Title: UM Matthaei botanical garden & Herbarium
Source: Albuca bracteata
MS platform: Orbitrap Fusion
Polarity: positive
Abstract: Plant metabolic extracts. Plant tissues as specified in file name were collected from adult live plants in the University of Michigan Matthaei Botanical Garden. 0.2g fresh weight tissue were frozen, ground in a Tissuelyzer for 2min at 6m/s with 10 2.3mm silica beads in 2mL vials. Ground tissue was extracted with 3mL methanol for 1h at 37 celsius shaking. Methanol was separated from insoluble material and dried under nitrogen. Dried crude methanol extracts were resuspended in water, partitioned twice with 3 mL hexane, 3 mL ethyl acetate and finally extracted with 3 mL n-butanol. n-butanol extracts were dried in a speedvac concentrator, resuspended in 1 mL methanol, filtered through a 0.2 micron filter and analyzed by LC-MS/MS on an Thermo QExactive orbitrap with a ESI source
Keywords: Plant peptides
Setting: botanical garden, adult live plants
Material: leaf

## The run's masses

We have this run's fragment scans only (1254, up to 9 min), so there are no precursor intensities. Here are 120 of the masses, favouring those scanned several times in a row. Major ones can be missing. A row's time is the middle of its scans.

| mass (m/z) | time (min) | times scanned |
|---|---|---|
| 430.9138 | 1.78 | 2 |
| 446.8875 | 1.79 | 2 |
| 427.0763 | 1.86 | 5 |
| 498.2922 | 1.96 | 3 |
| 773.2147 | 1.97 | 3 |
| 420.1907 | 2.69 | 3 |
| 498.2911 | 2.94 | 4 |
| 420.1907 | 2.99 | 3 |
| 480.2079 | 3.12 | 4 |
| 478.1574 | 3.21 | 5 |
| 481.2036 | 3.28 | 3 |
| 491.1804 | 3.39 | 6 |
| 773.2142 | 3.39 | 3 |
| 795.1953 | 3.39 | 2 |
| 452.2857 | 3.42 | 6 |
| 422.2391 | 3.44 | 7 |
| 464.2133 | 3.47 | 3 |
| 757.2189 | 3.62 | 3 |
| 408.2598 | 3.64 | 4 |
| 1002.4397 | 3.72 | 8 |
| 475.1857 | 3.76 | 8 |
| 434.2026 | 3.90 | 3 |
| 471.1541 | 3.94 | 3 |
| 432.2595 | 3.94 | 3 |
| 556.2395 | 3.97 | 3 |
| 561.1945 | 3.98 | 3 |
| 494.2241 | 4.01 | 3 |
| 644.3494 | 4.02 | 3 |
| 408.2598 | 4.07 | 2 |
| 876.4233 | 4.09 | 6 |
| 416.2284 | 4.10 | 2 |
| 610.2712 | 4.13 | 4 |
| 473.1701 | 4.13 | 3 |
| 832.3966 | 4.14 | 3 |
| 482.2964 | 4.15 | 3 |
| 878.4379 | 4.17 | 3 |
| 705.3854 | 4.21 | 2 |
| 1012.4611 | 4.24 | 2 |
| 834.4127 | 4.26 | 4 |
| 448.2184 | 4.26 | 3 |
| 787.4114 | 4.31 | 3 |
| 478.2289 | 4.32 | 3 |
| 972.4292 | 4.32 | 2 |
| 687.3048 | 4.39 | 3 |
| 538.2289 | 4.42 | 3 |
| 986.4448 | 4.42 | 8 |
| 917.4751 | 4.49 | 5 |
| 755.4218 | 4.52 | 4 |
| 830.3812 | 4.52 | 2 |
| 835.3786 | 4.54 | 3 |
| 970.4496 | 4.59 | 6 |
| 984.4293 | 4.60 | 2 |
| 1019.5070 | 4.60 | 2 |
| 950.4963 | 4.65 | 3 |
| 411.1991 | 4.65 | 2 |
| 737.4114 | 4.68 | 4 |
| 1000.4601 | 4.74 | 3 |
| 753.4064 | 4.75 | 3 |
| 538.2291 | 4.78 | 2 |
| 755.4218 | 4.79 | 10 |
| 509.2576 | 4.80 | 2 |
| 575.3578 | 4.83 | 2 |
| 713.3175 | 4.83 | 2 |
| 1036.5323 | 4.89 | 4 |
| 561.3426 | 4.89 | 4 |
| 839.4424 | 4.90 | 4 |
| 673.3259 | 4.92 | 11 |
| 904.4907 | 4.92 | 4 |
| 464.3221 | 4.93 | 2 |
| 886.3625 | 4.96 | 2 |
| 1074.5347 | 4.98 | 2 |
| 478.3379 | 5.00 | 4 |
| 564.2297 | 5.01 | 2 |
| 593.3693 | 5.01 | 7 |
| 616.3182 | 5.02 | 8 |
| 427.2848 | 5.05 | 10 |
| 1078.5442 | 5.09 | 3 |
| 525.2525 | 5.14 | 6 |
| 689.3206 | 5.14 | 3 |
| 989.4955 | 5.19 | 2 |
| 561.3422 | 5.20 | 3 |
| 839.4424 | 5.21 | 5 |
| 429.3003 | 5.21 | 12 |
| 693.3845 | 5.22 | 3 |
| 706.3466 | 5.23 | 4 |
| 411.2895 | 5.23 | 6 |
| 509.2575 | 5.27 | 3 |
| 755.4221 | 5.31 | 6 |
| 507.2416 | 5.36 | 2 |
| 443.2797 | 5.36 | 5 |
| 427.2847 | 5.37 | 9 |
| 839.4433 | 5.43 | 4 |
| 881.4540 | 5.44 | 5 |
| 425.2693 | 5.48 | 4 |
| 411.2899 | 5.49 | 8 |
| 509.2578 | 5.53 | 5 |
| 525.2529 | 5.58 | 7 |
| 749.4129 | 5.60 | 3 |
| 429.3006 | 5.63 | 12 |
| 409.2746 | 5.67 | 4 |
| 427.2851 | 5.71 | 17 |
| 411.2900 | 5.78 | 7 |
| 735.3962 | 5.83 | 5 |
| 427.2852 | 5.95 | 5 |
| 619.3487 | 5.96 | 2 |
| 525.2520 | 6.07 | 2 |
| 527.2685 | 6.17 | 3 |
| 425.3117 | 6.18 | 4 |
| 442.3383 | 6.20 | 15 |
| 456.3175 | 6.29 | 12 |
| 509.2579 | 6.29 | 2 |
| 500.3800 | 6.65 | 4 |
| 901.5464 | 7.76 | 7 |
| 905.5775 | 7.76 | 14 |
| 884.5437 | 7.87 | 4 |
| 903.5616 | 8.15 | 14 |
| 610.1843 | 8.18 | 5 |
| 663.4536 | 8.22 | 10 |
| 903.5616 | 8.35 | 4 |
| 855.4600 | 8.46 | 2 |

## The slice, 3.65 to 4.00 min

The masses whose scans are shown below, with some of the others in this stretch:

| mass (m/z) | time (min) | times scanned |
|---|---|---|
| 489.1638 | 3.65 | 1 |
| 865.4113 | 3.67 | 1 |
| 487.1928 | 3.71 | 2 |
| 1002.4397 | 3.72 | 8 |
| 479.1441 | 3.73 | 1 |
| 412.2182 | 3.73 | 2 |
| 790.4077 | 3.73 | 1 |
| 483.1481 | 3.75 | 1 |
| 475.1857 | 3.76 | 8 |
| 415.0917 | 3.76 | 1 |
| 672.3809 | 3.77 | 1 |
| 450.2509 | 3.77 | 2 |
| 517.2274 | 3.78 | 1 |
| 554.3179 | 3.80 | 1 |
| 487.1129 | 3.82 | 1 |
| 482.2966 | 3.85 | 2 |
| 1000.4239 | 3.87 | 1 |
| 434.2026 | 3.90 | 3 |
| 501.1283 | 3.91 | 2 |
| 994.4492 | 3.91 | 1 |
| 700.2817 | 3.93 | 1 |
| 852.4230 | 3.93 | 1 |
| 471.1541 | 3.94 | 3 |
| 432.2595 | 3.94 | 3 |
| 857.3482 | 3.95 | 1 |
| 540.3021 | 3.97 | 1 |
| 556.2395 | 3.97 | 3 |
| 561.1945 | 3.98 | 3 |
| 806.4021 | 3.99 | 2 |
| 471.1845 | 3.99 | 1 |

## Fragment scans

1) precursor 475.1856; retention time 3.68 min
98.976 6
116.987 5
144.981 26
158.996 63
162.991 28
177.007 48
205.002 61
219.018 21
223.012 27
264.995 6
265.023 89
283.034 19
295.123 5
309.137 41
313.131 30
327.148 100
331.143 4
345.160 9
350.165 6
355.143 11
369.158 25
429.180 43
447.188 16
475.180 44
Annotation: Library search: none. Candidate ion formulas, none certain: C23H33NaO7P+, score 0.15. Precursor loses CH2O2 to 429.180, C6H10O5 to 313.131.

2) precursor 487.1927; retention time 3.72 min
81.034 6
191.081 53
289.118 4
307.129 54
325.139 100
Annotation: Composition C21H31N2O11+; not identified further. (p = 0.94).
Peak formulas, by exact mass:
  325.139 C15H21N2O6+
  307.129 C15H19N2O5+
  289.118 C15H17N2O4+
  191.081 C10H11N2O2+
  81.034 C5H5O+

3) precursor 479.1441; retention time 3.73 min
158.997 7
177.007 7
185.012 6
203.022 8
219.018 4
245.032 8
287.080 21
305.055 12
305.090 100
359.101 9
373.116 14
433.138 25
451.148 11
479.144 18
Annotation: Reads as metal adduct ion. (p = 0.63)

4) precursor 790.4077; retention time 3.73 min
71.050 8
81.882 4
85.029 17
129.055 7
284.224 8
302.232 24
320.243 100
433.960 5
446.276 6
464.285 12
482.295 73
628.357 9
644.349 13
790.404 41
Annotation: Best ion formula, uncertain: C34H64NO19+. (p = 0.64).
Ranked candidates for C34H63NO19 [M+H]+:
  0.17 CCCCCCCN(CCOC1OCC(O)CC1O)CCOC1OC(COC2OC(CO)C(O)C(O)C2O)C(O)C(OC2CC(O)C(O)C(CO)O2)C1O
  0.83 none of these
Peak formulas, by exact mass:
  790.404 precursor
  644.349 C28H54NO15+
  628.357 C28H54NO14+
  482.295 C22H44NO10+
  464.285 C22H42NO9+
  446.276 C22H40NO8+
  320.243 C16H34NO5+
  302.232 C16H32NO4+
  129.055 C6H9O3+
  85.029 C4H5O2+
  71.050 C4H7O+

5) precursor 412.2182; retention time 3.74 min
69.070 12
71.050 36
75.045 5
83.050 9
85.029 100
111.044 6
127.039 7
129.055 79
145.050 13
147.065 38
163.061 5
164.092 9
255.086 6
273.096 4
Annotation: Ion C17H34NO10+, likely [M+NH4]+ of C17H30O10; structure open. (p = 0.99).
Ranked candidates for C17H30O10 [M+NH4]+:
  0.11 C=C(C)CCOC1OC(COC2OC(C)C(O)C(O)C2O)C(O)C(O)C1O (in silico)
  0.06 C=CC(C)(C)OC1OC(COC2OC(C)C(O)C(O)C2O)C(O)C(O)C1O
  0.04 C=C(C)CCOC1OC(CO)C(O)C(O)C1OC1OC(C)C(O)C(O)C1O (in silico)
  0.79 none of these
Peak formulas, by exact mass:
  164.092 C6H14NO4+
  163.061 C6H11O5+
  147.065 C6H11O4+
  145.050 C6H9O4+
  129.055 C6H9O3+
  127.039 C6H7O3+
  111.044 C6H7O2+
  85.029 C4H5O2+
  83.050 C5H7O+
  75.045 C3H7O2+
  71.050 C4H7O+
  69.070 C5H9+

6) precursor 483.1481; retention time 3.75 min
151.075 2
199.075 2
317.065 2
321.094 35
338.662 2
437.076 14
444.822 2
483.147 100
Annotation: Composition C20H28NaO12+; not identified further. A better scan would help confirm this. (p = 0.93).
Ranked candidates for C20H28O12 [M+Na]+:
  0.07 Methyl salicylate O-[rhamnosyl-(1->6)-glucoside], COC(=O)c1ccccc1OC1OC(COC2OC(C)C(O)C(O)C2O)C(O)C(O)C1O
  0.05 COc1ccccc1C(=O)OC1OC(COC2OC(C)C(O)C(O)C2O)C(O)C(O)C1O
  0.03 COC(=O)c1ccccc1OC1OC(CO)C(O)C(O)C1OC1OC(C)C(O)C(O)C1O
  0.85 none of these
Peak formulas, by exact mass:
  483.147 precursor
  321.094 C14H18NaO7+
  199.075 C13H11O2+
  151.075 C9H11O2+

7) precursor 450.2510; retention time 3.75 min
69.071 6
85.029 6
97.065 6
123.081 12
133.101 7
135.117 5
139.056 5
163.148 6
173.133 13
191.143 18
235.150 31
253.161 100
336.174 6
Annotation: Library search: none. Formula: undetermined. Low-mass fragments fit 173.133 C13H17+, 163.148 C12H19+, 133.101 C10H13+, 123.081 C8H11O+, 97.065 C6H9O+, 85.029 C4H5O2+, 69.071 C5H9+.

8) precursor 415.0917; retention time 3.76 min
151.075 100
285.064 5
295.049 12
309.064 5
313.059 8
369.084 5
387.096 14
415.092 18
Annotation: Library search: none. Candidate ion formulas, none certain: C15H19N4O8S+, score 0.39. Precursor loses CO to 387.096.

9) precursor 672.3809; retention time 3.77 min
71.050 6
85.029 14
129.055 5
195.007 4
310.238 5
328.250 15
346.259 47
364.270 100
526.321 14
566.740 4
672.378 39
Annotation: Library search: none. Candidate ion formulas, none certain: C30H58NO15+, score 0.82. If C30H58NO15+: fragments: 526.321 C24H48NO11+, 364.270 C18H38NO6+, 346.259 C18H36NO5+, 328.250 C18H34NO4+, 310.238 C18H32NO3+, 129.055 C6H9O3+, 85.029 C4H5O2+, 71.050 C4H7O+. Precursor loses C6H10O4 to 526.321.

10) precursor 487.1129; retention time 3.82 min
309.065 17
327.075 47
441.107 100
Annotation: Reads as metal adduct ion. (p = 0.55)

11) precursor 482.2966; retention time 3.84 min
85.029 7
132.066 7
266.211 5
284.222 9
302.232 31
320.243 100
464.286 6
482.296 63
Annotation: Composition C22H44NO10+; not identified further. (p = 1.00). Class: Fatty Acyls.
Peak formulas, by exact mass:
  482.296 precursor
  464.286 C22H42NO9+ loss of H2O
  320.243 C16H34NO5+
  302.232 C16H32NO4+
  284.222 C16H30NO3+
  132.066 C5H10NO3+
  85.029 C4H5O2+

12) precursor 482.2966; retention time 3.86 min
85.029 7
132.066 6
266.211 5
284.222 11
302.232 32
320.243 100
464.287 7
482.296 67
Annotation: Composition C22H44NO10+; not identified further. (p = 1.00). Class: Fatty Acyls.
Peak formulas, by exact mass:
  482.296 precursor
  464.287 C22H42NO9+ loss of H2O
  320.243 C16H34NO5+
  302.232 C16H32NO4+
  284.222 C16H30NO3+
  132.066 C5H10NO3+
  85.029 C4H5O2+

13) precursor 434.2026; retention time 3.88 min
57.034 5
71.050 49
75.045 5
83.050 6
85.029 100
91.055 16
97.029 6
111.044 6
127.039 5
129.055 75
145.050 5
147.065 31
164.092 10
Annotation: Ion C19H32NO10+, likely [M+NH4]+ of C19H28O10; structure open. (p = 1.00). Class: Organooxygen compounds.
Ranked candidates for C19H28O10 [M+NH4]+:
  0.15 hydrangeifolin I, CC1OC(OCC2OC(OCc3ccccc3)C(O)C(O)C2O)C(O)C(O)C1O
  0.12 CC1OC(OC2C(OCc3ccccc3)OC(CO)C(O)C2O)C(O)C(O)C1O
  0.73 none of these
Peak formulas, by exact mass:
  164.092 C6H14NO4+
  147.065 C6H11O4+
  145.050 C6H9O4+
  129.055 C6H9O3+
  127.039 C6H7O3+
  111.044 C6H7O2+
  97.029 C5H5O2+
  91.055 C7H7+
  85.029 C4H5O2+
  83.050 C5H7O+
  75.045 C3H7O2+
  71.050 C4H7O+
  57.034 C3H5O+

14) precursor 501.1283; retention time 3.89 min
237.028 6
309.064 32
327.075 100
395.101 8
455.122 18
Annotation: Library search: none. Candidate ion formulas, none certain: C19H25N4O10S+, score 0.37. Precursor loses CH2O2 to 455.122.

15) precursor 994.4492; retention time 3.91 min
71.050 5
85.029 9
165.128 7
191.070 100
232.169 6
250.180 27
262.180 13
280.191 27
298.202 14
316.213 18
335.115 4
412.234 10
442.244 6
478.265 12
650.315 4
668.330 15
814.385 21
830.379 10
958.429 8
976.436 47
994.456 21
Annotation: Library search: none. Formula: undetermined. Precursor loses H2O to 976.436, C6H12O6 to 814.385. Low-mass fragments fit 165.128 C11H17O+, 85.029 C4H5O2+.

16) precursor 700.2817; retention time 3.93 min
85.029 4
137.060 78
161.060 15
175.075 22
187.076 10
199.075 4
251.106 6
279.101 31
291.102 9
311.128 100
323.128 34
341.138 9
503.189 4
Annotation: [M+NH4]+ of C32H42O16; a weak lead is COc1cc(C2Oc3c(OC)cc(C=CCOC4OC(CO)C(O)C(O)C4O)cc3C2CO)ccc1OC1OC(CO)C(O)C(O)C1O or something close to it. (p = 0.53). Class: 2-arylbenzofuran flavonoids.
Peak formulas, by exact mass:
  503.189 C26H31O10+
  341.138 C20H21O5+
  323.128 C20H19O4+
  311.128 C19H19O4+
  291.102 C19H15O3+
  279.101 C18H15O3+
  251.106 C17H15O2+
  199.075 C13H11O2+
  187.076 C12H11O2+
  175.075 C11H11O2+
  161.060 C10H9O2+
  137.060 C8H9O2+
  85.029 C4H5O2+

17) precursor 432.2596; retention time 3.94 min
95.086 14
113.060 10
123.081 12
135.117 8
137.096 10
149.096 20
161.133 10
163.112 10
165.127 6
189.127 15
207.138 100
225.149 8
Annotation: Ion C21H38NO8+, likely [M+NH4]+ of C21H34O8; structure open. (p = 0.95).
Peak formulas, by exact mass:
  225.149 C13H21O3+
  207.138 C13H19O2+
  189.127 C13H17O+
  165.127 C11H17O+
  163.112 C11H15O+
  161.133 C12H17+
  149.096 C10H13O+
  137.096 C9H13O+
  135.117 C10H15+
  123.081 C8H11O+
  113.060 C6H9O2+
  95.086 C7H11+

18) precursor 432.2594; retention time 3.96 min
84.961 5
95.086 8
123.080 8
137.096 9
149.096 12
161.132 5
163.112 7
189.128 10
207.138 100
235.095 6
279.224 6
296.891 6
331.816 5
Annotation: Ion C21H38NO8+, likely [M+NH4]+ of C21H34O8; structure open. (p = 0.90).
Peak formulas, by exact mass:
  235.095 C13H15O4+
  207.138 C13H19O2+
  189.128 C13H17O+
  163.112 C11H15O+
  161.132 C12H17+
  149.096 C10H13O+
  137.096 C9H13O+
  123.080 C8H11O+
  95.086 C7H11+

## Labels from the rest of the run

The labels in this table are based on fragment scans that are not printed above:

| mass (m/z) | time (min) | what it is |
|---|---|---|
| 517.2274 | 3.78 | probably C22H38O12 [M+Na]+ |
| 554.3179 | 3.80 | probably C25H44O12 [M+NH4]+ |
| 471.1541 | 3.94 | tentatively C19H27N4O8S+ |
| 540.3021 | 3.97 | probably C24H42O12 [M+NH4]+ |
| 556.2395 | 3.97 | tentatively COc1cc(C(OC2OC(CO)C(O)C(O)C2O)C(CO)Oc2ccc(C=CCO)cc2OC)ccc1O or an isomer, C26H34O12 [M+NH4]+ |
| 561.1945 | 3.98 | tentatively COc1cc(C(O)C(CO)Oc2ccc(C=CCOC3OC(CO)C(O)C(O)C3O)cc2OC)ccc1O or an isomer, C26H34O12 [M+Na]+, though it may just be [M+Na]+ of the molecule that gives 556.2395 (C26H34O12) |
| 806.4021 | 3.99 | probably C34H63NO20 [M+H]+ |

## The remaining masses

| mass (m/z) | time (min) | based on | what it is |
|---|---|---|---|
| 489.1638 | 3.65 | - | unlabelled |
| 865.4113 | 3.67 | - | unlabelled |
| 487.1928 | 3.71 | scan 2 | C21H31N2O11+ |
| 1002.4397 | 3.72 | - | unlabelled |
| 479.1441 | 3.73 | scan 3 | probably a metal adduct ion |
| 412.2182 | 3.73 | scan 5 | probably C17H30O10 [M+NH4]+ |
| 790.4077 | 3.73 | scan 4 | tentatively C34H64NO19+ |
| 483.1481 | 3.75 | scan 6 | probably C20H28NaO12+ |
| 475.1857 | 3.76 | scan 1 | unlabelled |
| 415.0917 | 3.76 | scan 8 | unlabelled |
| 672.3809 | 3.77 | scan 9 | unlabelled |
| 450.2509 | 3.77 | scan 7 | unlabelled |
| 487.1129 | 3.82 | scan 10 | probably a metal adduct ion |
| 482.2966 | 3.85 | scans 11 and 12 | C22H44NO10+ |
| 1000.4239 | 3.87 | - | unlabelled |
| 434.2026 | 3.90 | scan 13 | probably C19H28O10 [M+NH4]+ |
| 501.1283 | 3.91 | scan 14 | unlabelled |
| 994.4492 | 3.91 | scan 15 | unlabelled |
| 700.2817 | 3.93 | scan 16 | tentatively COc1cc(C2Oc3c(OC)cc(C=CCOC4OC(CO)C(O)C(O)C4O)cc3C2CO)ccc1OC1OC(CO)C(O)C(O)C1O or an isomer, C32H42O16 [M+NH4]+ |
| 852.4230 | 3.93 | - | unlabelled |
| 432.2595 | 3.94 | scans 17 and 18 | probably C21H34O8 [M+NH4]+ |
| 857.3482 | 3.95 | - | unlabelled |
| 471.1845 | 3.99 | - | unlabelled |